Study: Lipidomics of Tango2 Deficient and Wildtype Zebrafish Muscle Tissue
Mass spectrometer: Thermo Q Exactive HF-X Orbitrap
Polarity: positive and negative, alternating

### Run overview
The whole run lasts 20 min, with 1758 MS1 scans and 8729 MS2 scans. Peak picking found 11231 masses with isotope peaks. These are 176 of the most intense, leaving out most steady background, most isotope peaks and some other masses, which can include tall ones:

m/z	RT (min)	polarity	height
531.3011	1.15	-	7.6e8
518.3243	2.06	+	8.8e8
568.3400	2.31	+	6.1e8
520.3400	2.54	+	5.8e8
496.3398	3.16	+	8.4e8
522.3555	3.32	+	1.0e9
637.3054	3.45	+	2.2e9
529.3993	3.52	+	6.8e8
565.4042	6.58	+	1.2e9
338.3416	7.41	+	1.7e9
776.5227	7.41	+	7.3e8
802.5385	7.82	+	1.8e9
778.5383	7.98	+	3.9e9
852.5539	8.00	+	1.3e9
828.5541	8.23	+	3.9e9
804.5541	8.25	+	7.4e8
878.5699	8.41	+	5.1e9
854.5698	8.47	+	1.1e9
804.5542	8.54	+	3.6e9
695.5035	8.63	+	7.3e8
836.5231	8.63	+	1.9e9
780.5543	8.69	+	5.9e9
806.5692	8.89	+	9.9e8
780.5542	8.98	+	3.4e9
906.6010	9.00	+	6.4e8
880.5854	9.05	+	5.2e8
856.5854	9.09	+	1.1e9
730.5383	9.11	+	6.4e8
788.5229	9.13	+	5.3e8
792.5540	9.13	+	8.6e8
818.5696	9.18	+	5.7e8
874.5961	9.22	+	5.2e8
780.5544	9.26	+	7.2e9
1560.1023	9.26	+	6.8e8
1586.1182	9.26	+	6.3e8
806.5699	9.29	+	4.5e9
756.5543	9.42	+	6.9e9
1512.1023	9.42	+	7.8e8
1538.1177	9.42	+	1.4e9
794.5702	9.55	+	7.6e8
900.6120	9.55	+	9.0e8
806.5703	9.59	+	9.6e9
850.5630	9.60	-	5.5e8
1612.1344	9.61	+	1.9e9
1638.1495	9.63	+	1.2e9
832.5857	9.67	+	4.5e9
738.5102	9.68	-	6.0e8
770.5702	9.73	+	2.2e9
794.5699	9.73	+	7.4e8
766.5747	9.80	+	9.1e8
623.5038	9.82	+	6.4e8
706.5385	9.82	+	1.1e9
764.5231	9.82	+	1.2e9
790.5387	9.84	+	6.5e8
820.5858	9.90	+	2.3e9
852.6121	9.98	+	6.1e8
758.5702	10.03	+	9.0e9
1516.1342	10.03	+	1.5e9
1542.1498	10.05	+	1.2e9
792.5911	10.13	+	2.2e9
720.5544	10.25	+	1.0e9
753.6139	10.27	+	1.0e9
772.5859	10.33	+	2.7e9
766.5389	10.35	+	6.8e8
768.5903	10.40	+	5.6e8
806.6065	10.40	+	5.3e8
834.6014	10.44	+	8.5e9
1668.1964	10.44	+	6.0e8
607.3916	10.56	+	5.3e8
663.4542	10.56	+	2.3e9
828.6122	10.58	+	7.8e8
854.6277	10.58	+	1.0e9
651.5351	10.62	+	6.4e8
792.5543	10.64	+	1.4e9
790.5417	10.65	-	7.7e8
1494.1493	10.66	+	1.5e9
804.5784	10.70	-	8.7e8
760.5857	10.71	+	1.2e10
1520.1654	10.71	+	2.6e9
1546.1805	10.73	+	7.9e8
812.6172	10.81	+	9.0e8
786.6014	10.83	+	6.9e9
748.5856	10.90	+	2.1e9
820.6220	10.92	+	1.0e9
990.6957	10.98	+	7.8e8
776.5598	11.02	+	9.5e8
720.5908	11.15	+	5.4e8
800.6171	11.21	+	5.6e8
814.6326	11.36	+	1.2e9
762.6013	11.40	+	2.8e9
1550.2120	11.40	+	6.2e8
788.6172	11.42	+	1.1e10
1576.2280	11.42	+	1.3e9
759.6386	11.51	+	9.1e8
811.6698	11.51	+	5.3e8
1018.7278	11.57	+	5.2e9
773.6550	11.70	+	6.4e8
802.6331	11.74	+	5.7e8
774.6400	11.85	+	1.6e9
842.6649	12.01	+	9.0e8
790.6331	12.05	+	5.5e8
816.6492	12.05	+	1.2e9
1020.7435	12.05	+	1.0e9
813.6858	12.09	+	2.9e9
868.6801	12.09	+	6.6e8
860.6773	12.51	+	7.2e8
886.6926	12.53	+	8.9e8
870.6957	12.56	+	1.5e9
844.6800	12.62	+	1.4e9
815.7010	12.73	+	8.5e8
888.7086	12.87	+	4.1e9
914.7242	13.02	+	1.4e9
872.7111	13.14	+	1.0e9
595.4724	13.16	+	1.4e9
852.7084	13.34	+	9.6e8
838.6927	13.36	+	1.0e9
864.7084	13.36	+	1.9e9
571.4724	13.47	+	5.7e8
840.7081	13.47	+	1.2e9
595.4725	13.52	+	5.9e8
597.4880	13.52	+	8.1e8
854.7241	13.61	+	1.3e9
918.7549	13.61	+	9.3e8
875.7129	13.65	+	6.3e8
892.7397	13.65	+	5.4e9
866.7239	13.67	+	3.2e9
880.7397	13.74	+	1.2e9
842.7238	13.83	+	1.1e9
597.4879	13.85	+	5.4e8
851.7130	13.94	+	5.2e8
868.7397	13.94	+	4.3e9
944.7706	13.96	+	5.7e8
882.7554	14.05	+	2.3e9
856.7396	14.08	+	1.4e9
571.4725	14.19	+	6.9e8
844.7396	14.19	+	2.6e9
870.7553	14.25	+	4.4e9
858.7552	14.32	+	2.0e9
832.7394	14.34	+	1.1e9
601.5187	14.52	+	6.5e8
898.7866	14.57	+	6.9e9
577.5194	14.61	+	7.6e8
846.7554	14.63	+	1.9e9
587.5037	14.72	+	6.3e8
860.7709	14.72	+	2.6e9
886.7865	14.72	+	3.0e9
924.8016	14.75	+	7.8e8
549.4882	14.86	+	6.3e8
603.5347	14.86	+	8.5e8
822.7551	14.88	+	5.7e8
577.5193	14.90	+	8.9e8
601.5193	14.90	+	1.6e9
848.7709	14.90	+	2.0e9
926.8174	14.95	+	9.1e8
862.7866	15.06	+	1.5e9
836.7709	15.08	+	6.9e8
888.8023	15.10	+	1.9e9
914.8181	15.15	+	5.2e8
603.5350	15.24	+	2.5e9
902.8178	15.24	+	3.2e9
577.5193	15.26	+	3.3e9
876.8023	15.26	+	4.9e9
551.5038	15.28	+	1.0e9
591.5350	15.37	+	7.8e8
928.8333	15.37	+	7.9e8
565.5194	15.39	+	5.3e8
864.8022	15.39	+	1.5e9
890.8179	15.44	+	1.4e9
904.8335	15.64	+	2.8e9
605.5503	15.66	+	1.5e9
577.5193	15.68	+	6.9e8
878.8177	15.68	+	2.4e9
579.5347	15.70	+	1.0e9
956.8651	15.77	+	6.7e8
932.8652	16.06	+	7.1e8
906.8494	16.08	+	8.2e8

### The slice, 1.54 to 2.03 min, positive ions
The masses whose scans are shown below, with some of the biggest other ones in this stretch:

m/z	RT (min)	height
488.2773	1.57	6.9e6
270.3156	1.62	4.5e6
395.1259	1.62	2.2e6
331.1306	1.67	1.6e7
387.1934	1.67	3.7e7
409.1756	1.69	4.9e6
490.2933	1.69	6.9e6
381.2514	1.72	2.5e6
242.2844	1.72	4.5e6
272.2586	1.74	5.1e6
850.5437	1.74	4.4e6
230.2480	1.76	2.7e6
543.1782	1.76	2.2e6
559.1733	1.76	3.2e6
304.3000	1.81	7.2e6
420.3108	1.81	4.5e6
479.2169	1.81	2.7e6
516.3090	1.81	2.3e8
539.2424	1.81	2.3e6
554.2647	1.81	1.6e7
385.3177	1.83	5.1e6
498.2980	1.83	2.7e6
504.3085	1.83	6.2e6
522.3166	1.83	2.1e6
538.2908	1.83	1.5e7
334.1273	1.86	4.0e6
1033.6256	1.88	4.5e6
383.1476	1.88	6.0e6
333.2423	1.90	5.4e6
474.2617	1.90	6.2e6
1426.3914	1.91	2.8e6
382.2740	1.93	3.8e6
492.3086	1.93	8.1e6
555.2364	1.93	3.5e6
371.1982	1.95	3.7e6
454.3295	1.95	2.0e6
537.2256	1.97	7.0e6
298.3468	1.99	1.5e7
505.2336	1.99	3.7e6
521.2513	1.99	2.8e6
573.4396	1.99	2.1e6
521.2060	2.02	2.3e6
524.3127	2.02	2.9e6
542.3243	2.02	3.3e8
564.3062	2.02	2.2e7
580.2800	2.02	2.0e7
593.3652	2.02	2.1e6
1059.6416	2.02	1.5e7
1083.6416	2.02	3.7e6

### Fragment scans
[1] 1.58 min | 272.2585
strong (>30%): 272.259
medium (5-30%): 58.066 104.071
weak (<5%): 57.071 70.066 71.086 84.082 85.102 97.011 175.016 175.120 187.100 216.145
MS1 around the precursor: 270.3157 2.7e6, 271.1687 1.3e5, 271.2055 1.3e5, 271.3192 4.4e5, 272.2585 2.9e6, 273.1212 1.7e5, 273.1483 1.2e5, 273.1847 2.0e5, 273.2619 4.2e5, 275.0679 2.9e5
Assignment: [M+H]+ of C16H33NO2; probably 2-(Dodecyldimethylammonio)acetate, CCCCCCCCCCCC[N+](C)(C)CC(=O)[O-] or a near isomer. Estimated probability 0.81.
Peaks: 272.259 C16H34NO2+ precursor; 104.071 C4H10NO2+ loss of C12H24; 85.102 C6H13+ loss of C10H21NO2; 84.082 C5H10N+ loss of C11H24O2; 71.086 C5H11+; 70.066 C4H8N+; 58.066 C3H8N+; 57.071 C4H9+

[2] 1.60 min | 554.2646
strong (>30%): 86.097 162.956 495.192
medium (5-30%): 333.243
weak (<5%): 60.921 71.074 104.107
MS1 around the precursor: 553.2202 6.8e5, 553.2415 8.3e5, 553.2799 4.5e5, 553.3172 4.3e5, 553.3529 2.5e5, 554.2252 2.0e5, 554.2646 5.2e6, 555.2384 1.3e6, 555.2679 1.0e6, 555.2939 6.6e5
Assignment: Tentatively the lipid LPC 18:4 (C26H46NO7P, [M+K]+). Estimated probability 0.58.
Peaks: 495.192 C23H37KO7P+ loss of C3H9N; 333.243 C21H33O3+; 162.956 C2H5KO4P+; 104.107 C5H14NO+; 86.097 C5H12N+

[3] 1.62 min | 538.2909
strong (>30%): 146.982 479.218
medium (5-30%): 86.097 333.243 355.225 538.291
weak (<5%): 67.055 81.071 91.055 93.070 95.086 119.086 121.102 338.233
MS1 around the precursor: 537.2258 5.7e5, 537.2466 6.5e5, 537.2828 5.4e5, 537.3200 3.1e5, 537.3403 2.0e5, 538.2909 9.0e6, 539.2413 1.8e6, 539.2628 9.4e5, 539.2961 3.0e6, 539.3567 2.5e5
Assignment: Elutes with scan 2, and the two masses fit one molecule, C26H46NO7P, as [M+K]+ there and [M+Na]+ here. So this ion is probably C26H46NNaO7P+.
Peaks: 538.291 C26H46NNaO7P+ precursor; 479.218 C23H37NaO7P+ loss of C3H9N; 333.243 C21H33O3+; 146.982 C2H5NaO4P+; 93.070 C7H9+; 86.097 C5H12N+; 81.071 C6H9+

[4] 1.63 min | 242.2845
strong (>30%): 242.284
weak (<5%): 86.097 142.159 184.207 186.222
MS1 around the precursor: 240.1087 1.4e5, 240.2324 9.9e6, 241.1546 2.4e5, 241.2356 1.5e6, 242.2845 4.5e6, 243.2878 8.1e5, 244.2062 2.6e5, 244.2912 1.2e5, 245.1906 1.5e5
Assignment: [M]+ of C16H36N; best candidate, uncertain: Tetrabutylammonium, CCCC[N+](CCCC)(CCCC)CCCC. Estimated probability 0.63.
Possible structures for C16H36N [M]+ (probability): Tetrabutylammonium, CCCC[N+](CCCC)(CCCC)CCCC: 0.63; not listed: 0.37
Peaks: 242.284 C16H36N+ precursor; 186.222 C12H28N+ loss of C4H8; 184.207 C12H26N+ loss of C4H10; 142.159 C9H20N+ loss of C7H16; 86.097 C5H12N+ loss of C11H24

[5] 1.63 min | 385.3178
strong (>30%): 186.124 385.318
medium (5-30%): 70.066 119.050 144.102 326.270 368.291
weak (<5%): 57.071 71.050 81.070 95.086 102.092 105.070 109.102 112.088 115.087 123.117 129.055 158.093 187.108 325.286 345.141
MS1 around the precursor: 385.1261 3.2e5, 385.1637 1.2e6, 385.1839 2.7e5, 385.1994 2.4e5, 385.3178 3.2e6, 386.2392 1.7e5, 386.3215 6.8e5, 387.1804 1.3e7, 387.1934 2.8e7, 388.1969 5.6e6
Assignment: [M+H]+ of C20H40N4O3; probably Ethyl lauroyl arginate, CCCCCCCCCCCC(=O)NC(CCCN=C(N)N)C(=O)OCC or a near isomer. Estimated probability 0.76.
Peaks: 385.318 C20H41N4O3+ precursor; 368.291 C20H38N3O3+ loss of NH3; 326.270 C19H36NO3+ loss of CH5N3; 325.286 C19H37N2O2+ loss of CH4N2O; 187.108 C8H15N2O3+ loss of C12H26N2; 186.124 C8H16N3O2+ loss of C12H25NO; 158.093 C6H12N3O2+; 144.102 C7H14NO2+; 129.055 C6H9O3+; 123.117 C9H15+; 119.050 C8H7O+; 115.087 C5H11N2O+; 112.088 C5H10N3+; 109.102 C8H13+; 105.070 C8H9+; 102.092 C5H12NO+; 95.086 C7H11+; 81.070 C6H9+; 71.050 C4H7O+; 70.066 C4H8N+; 57.071 C4H9+

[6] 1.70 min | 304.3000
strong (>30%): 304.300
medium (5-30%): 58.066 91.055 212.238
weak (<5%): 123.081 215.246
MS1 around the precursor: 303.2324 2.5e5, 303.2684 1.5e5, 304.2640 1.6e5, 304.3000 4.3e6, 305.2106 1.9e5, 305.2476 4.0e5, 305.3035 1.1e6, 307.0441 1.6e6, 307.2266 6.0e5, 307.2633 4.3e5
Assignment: Benzododecinium, CCCCCCCCCCCC[N+](C)(C)Cc1ccccc1 or a close isomer (C21H38N, [M]+). Estimated probability 0.96.
Peaks: 304.300 C21H38N+ precursor; 212.238 C14H30N+ loss of C7H8; 91.055 C7H7+; 58.066 C3H8N+

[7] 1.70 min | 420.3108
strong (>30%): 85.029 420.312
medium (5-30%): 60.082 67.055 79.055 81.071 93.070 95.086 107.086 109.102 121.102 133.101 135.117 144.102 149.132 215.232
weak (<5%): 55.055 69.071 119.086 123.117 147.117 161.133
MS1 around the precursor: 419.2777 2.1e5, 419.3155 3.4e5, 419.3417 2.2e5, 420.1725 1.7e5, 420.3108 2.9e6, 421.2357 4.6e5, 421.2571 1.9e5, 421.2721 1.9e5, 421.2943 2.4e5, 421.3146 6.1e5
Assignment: The ion is C25H42NO4+. Estimated probability 1.00.
Peaks: 420.312 C25H42NO4+ precursor; 149.132 C11H17+; 144.102 C7H14NO2+; 135.117 C10H15+; 133.101 C10H13+; 123.117 C9H15+; 121.102 C9H13+; 119.086 C9H11+; 109.102 C8H13+; 107.086 C8H11+; 95.086 C7H11+; 93.070 C7H9+; 85.029 C4H5O2+; 81.071 C6H9+; 79.055 C6H7+; 69.071 C5H9+; 67.055 C5H7+; 60.082 C3H10N+

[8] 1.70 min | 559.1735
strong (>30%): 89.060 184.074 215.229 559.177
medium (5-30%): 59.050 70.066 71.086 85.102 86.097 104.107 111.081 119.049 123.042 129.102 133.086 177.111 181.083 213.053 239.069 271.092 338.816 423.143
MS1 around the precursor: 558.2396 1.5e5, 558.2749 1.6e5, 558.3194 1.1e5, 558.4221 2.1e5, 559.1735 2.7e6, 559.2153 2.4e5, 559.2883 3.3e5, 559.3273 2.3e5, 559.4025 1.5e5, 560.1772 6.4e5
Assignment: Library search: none. No formula scored well. Fragments with one fitting formula: 111.081 C7H11O+, 104.107 C5H14NO+, 89.060 C4H9O2+, 86.097 C5H12N+, 85.102 C6H13+, 71.086 C5H11+, 70.066 C4H8N+. Commonly read as 89.060 (polyethylene glycol unit), though other structures fit.

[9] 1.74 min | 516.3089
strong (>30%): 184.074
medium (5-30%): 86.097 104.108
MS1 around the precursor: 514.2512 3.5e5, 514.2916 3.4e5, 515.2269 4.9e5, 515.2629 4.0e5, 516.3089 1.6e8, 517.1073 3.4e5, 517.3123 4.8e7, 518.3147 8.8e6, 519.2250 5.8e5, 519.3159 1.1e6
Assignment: Appears at about the same time as scan 2, and the two masses fit one molecule, C26H46NO7P, as [M+K]+ there and [M+H]+ here. Fragments are those of a lysophosphatidylcholine. Mass fits LPC 18:4, C26H46NO7P, as [M+H]+. The chain is known only by its carbons and double bonds.
Peaks: 184.074 C5H15NO4P+; 104.108 C5H14NO+; 86.097 C5H12N+

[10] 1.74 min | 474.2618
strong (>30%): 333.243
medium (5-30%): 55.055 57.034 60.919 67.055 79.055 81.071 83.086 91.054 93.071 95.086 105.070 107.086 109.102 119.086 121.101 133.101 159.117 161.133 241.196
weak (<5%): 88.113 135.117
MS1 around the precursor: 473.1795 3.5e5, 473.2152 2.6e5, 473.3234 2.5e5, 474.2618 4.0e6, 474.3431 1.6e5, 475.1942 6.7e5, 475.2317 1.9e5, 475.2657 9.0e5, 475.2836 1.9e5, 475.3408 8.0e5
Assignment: Fragments are those of a lysophosphatidylethanolamine. Mass fits LPE 18:4, C23H40NO7P, as [M+H]+. The chain is known only by its carbons and double bonds.
Peaks: 333.243 C21H33O3+ loss of C2H8NO4P; 241.196 C18H25+; 161.133 C12H17+; 159.117 C12H15+; 135.117 C10H15+; 133.101 C10H13+; 121.101 C9H13+; 119.086 C9H11+; 109.102 C8H13+; 107.086 C8H11+; 105.070 C8H9+; 95.086 C7H11+; 93.071 C7H9+; 91.054 C7H7+; 88.113 C5H14N+; 83.086 C6H11+; 81.071 C6H9+; 79.055 C6H7+; 67.055 C5H7+; 57.034 C3H5O+; 55.055 C4H7+

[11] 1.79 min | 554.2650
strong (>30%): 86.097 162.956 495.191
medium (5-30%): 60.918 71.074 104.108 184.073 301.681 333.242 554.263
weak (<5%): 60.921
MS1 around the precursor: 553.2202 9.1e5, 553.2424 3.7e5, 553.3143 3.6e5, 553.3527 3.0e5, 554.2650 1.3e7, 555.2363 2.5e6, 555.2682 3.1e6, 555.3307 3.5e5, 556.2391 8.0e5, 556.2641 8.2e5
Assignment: Elutes with scan 9, and together they fit one molecule, C26H46NO7P, as [M+H]+ there and [M+K]+ here. Tentatively the lipid LPC 18:4 (C26H46NO7P, [M+K]+). Estimated probability 0.58.
Peaks: 554.263 C26H46KNO7P+ precursor; 495.191 C23H37KO7P+ loss of C3H9N; 162.956 C2H5KO4P+; 104.108 C5H14NO+; 86.097 C5H12N+

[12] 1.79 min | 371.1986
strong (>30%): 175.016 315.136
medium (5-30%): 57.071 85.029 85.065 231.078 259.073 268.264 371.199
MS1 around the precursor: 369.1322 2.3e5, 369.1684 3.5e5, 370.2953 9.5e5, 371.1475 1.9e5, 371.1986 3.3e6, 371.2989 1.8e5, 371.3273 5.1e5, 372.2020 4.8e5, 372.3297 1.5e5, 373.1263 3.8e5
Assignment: The ion is C21H32KO3+. Another ion of the same compound would help confirm this. Estimated probability 0.98.
Peaks: 371.199 C21H32KO3+ precursor; 315.136 C17H24KO3+ loss of C4H8; 259.073 C13H16KO3+ loss of C8H16; 231.078 C12H16KO2+ loss of C9H16O; 175.016 C8H8KO2+ loss of C13H24O; 85.065 C5H9O+; 85.029 C4H5O2+; 57.071 C4H9+

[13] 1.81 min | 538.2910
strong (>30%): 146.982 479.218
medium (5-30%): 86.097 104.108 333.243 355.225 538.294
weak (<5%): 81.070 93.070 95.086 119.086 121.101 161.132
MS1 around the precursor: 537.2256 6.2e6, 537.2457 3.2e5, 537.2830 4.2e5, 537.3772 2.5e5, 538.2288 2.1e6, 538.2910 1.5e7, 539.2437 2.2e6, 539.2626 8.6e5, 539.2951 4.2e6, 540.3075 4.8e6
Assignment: Appears at about the same time as scan 9, and the two masses fit one molecule, C26H46NO7P, as [M+H]+ there and [M+Na]+ here. So this ion is probably C26H46NNaO7P+.
Peaks: 538.294 C26H46NNaO7P+ precursor; 479.218 C23H37NaO7P+ loss of C3H9N; 333.243 C21H33O3+; 146.982 C2H5NaO4P+; 121.101 C9H13+; 104.108 C5H14NO+; 95.086 C7H11+; 86.097 C5H12N+

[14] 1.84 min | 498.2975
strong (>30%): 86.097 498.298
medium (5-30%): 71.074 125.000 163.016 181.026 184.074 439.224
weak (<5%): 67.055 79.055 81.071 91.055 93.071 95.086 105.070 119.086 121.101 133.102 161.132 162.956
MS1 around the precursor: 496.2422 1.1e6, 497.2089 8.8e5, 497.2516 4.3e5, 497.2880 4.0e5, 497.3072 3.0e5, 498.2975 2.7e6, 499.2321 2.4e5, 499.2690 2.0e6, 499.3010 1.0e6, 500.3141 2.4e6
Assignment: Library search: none. Ranked ion formulas (unconfirmed): C26H45NO6P+, score 0.52. The first would be C26H44NO6P as [M+H]+. If C26H45NO6P+: fragment formulas: 184.074 C5H15NO4P+, 181.026 C5H10O5P+, 163.016 C5H8O4P+, 133.102 C10H13+, 125.000 C2H6O4P+, 119.086 C9H11+, 105.070 C8H9+, 93.071 C7H9+, 91.055 C7H7+, 86.097 C5H12N+.

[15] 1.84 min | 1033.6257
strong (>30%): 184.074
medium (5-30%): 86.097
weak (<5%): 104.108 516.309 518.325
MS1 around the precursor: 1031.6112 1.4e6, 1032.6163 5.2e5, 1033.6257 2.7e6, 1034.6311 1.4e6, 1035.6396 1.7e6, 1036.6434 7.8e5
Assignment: Tentatively the lipid LPC 17:2 (C25H48NO7P, [2M+Na]+). Another ion of the same compound would help confirm this. Estimated probability 0.69.
Peaks: 86.097 C5H12N+

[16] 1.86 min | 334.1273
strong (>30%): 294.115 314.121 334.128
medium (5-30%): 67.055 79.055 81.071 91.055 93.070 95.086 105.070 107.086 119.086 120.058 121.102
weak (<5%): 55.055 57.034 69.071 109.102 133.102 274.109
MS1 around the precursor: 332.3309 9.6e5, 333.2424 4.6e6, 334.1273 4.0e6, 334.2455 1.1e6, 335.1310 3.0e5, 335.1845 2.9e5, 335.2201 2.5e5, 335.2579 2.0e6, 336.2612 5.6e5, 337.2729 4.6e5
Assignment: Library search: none. No formula scored well. Neutral losses: HF to 314.121. Fragments with one fitting formula: 121.102 C9H13+, 119.086 C9H11+, 107.086 C8H11+, 105.070 C8H9+, 95.086 C7H11+, 93.070 C7H9+, 91.055 C7H7+, 81.071 C6H9+, 79.055 C6H7+, 67.055 C5H7+.

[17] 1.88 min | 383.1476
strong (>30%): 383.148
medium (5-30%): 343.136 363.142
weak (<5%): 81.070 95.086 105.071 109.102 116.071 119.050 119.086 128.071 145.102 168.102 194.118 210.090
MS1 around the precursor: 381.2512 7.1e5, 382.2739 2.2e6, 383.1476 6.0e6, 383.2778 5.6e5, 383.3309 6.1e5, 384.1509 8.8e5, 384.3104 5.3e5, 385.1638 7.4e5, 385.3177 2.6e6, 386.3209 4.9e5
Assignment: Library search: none. No formula scored well. Neutral losses: HF to 363.142. Fragments with one fitting formula: 81.070 C6H9+.

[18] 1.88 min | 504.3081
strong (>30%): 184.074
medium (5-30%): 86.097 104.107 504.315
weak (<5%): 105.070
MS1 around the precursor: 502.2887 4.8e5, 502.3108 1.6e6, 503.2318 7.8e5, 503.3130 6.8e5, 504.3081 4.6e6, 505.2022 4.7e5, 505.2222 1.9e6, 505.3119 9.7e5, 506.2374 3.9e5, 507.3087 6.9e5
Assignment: Tentatively the lipid LPC 17:3 (C25H46NO7P, [M+H]+). Estimated probability 0.52.
Peaks: 504.315 C25H47NO7P+ precursor; 184.074 C5H15NO4P+; 104.107 C5H14NO+; 86.097 C5H12N+

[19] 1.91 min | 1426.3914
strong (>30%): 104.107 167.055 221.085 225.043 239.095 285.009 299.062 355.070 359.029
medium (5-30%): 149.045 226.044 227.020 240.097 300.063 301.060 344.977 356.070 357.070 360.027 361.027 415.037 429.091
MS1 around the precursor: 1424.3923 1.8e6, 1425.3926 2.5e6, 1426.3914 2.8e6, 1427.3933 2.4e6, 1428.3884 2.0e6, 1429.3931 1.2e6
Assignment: Reads as siloxane background ion. Estimated probability 0.95.

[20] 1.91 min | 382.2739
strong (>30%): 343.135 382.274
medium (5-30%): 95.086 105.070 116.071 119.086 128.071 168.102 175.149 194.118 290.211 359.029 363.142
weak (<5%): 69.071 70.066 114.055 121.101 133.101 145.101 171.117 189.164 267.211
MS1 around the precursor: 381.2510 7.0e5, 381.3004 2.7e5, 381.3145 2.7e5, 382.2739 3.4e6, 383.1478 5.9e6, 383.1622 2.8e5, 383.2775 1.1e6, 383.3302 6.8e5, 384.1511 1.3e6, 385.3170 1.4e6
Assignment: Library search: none. No formula scored well. Fragments with one fitting formula: 133.101 C10H13+, 128.071 C6H10NO2+, 121.101 C9H13+, 119.086 C9H11+, 116.071 C5H10NO2+, 114.055 C5H8NO2+, 105.070 C8H9+, 95.086 C7H11+, 70.066 C4H8N+, 69.071 C5H9+.

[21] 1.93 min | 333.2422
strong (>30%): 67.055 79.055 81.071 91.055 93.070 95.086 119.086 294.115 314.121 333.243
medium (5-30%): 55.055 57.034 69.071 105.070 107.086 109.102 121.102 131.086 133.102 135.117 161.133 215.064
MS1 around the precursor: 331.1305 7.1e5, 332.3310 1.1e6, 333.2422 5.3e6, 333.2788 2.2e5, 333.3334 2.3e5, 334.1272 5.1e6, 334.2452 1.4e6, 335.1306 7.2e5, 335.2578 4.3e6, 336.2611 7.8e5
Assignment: Comes out with scan 10, which has this ion among its fragments, so it may be a piece broken off in the ion source. Without that clue: The ion is C21H33O3+. May be an in-source fragment. Estimated probability 1.00.
Peaks: 333.243 C21H33O3+ precursor; 161.133 C12H17+ loss of C9H16O3; 135.117 C10H15+ loss of C11H18O3; 133.102 C10H13+; 131.086 C10H11+; 121.102 C9H13+; 119.086 C9H11+; 109.102 C8H13+; 107.086 C8H11+; 105.070 C8H9+; 95.086 C7H11+; 93.070 C7H9+; 91.055 C7H7+; 81.071 C6H9+; 79.055 C6H7+; 69.071 C5H9+; 67.055 C5H7+; 57.034 C3H5O+; 55.055 C4H7+

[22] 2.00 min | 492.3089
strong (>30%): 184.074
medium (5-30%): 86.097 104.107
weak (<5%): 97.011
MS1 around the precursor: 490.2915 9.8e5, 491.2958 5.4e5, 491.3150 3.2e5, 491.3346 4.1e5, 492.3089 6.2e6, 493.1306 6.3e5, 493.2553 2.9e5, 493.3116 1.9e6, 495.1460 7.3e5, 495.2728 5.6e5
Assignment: Level 3: LPC 16:2 | C24H46NO7P | [M+H]+.
Peaks: 184.074 C5H15NO4P+; 104.107 C5H14NO+; 86.097 C5H12N+

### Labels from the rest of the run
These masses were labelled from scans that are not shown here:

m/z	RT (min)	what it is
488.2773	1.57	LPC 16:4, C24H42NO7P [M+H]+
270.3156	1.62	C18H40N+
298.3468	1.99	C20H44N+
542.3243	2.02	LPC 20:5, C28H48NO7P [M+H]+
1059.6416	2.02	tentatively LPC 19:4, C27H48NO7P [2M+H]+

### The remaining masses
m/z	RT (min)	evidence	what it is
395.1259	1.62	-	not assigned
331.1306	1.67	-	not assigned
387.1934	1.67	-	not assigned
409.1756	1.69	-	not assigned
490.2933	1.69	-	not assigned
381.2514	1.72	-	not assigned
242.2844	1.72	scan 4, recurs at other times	tentatively Tetrabutylammonium, C16H36N [M]+, usually a lab contaminant (perhaps background, or a peak's tail)
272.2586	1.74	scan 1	likely 2-(Dodecyldimethylammonio)acetate or an isomer, C16H33NO2 [M+H]+, usually a lab contaminant
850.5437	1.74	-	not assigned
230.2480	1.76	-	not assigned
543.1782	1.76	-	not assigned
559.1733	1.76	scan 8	not assigned
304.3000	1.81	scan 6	Benzododecinium or an isomer, C21H38N [M]+, usually a lab contaminant
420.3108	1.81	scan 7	C25H42NO4+
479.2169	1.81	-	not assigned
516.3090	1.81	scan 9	LPC 18:4, C26H46NO7P [M+H]+
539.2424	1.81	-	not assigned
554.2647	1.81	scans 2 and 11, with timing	probably [M+K]+ of the molecule that gives 516.3090 (LPC 18:4)
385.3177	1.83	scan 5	likely Ethyl lauroyl arginate or an isomer, C20H40N4O3 [M+H]+
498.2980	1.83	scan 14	not assigned
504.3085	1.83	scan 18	tentatively LPC 17:3, C25H46NO7P [M+H]+
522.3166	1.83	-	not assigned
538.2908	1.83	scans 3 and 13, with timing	probably [M+Na]+ of the molecule that gives 516.3090 (LPC 18:4)
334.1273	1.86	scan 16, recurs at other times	not assigned (perhaps background, or a peak's tail)
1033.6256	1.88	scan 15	tentatively LPC 17:2, C25H48NO7P [2M+Na]+
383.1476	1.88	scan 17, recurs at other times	not assigned (perhaps background, or a peak's tail)
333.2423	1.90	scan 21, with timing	C21H33O3+, probably an in-source fragment of the molecule that gives 474.2617 (LPE 18:4)
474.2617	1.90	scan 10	LPE 18:4, C23H40NO7P [M+H]+
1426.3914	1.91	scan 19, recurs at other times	probably a siloxane background ion (perhaps background, or a peak's tail)
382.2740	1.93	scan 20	not assigned
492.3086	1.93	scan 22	LPC 16:2, C24H46NO7P [M+H]+
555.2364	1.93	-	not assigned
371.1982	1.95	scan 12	probably C21H32KO3+
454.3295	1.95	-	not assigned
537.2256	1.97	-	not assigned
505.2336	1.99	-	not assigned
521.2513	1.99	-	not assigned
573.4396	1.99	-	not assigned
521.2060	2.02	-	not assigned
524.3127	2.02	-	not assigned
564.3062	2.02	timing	probably [M+Na]+ of the molecule that gives 542.3243 (LPC 20:5)
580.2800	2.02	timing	probably [M+K]+ of the molecule that gives 542.3243 (LPC 20:5)
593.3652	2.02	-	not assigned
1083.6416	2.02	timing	probably [2M+H]+ of the molecule that gives 542.3243 (LPC 20:5)

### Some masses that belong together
- At 1.81 min, 3 masses probably come from one molecule, LPC 18:4 (C26H46NO7P): 516.3090 [M+H]+, 538.2908 [M+Na]+ and 554.2647 [M+K]+.
- At 1.90 min, 2 masses probably come from one molecule, LPE 18:4 (C23H40NO7P): 474.2617 [M+H]+ and 333.2423 fragment.
- At 2.02 min, 4 masses probably come from one molecule, LPC 20:5 (C28H48NO7P): 542.3243 [M+H]+, 564.3062 [M+Na]+, 580.2800 [M+K]+ and 1083.6416 [2M+H]+.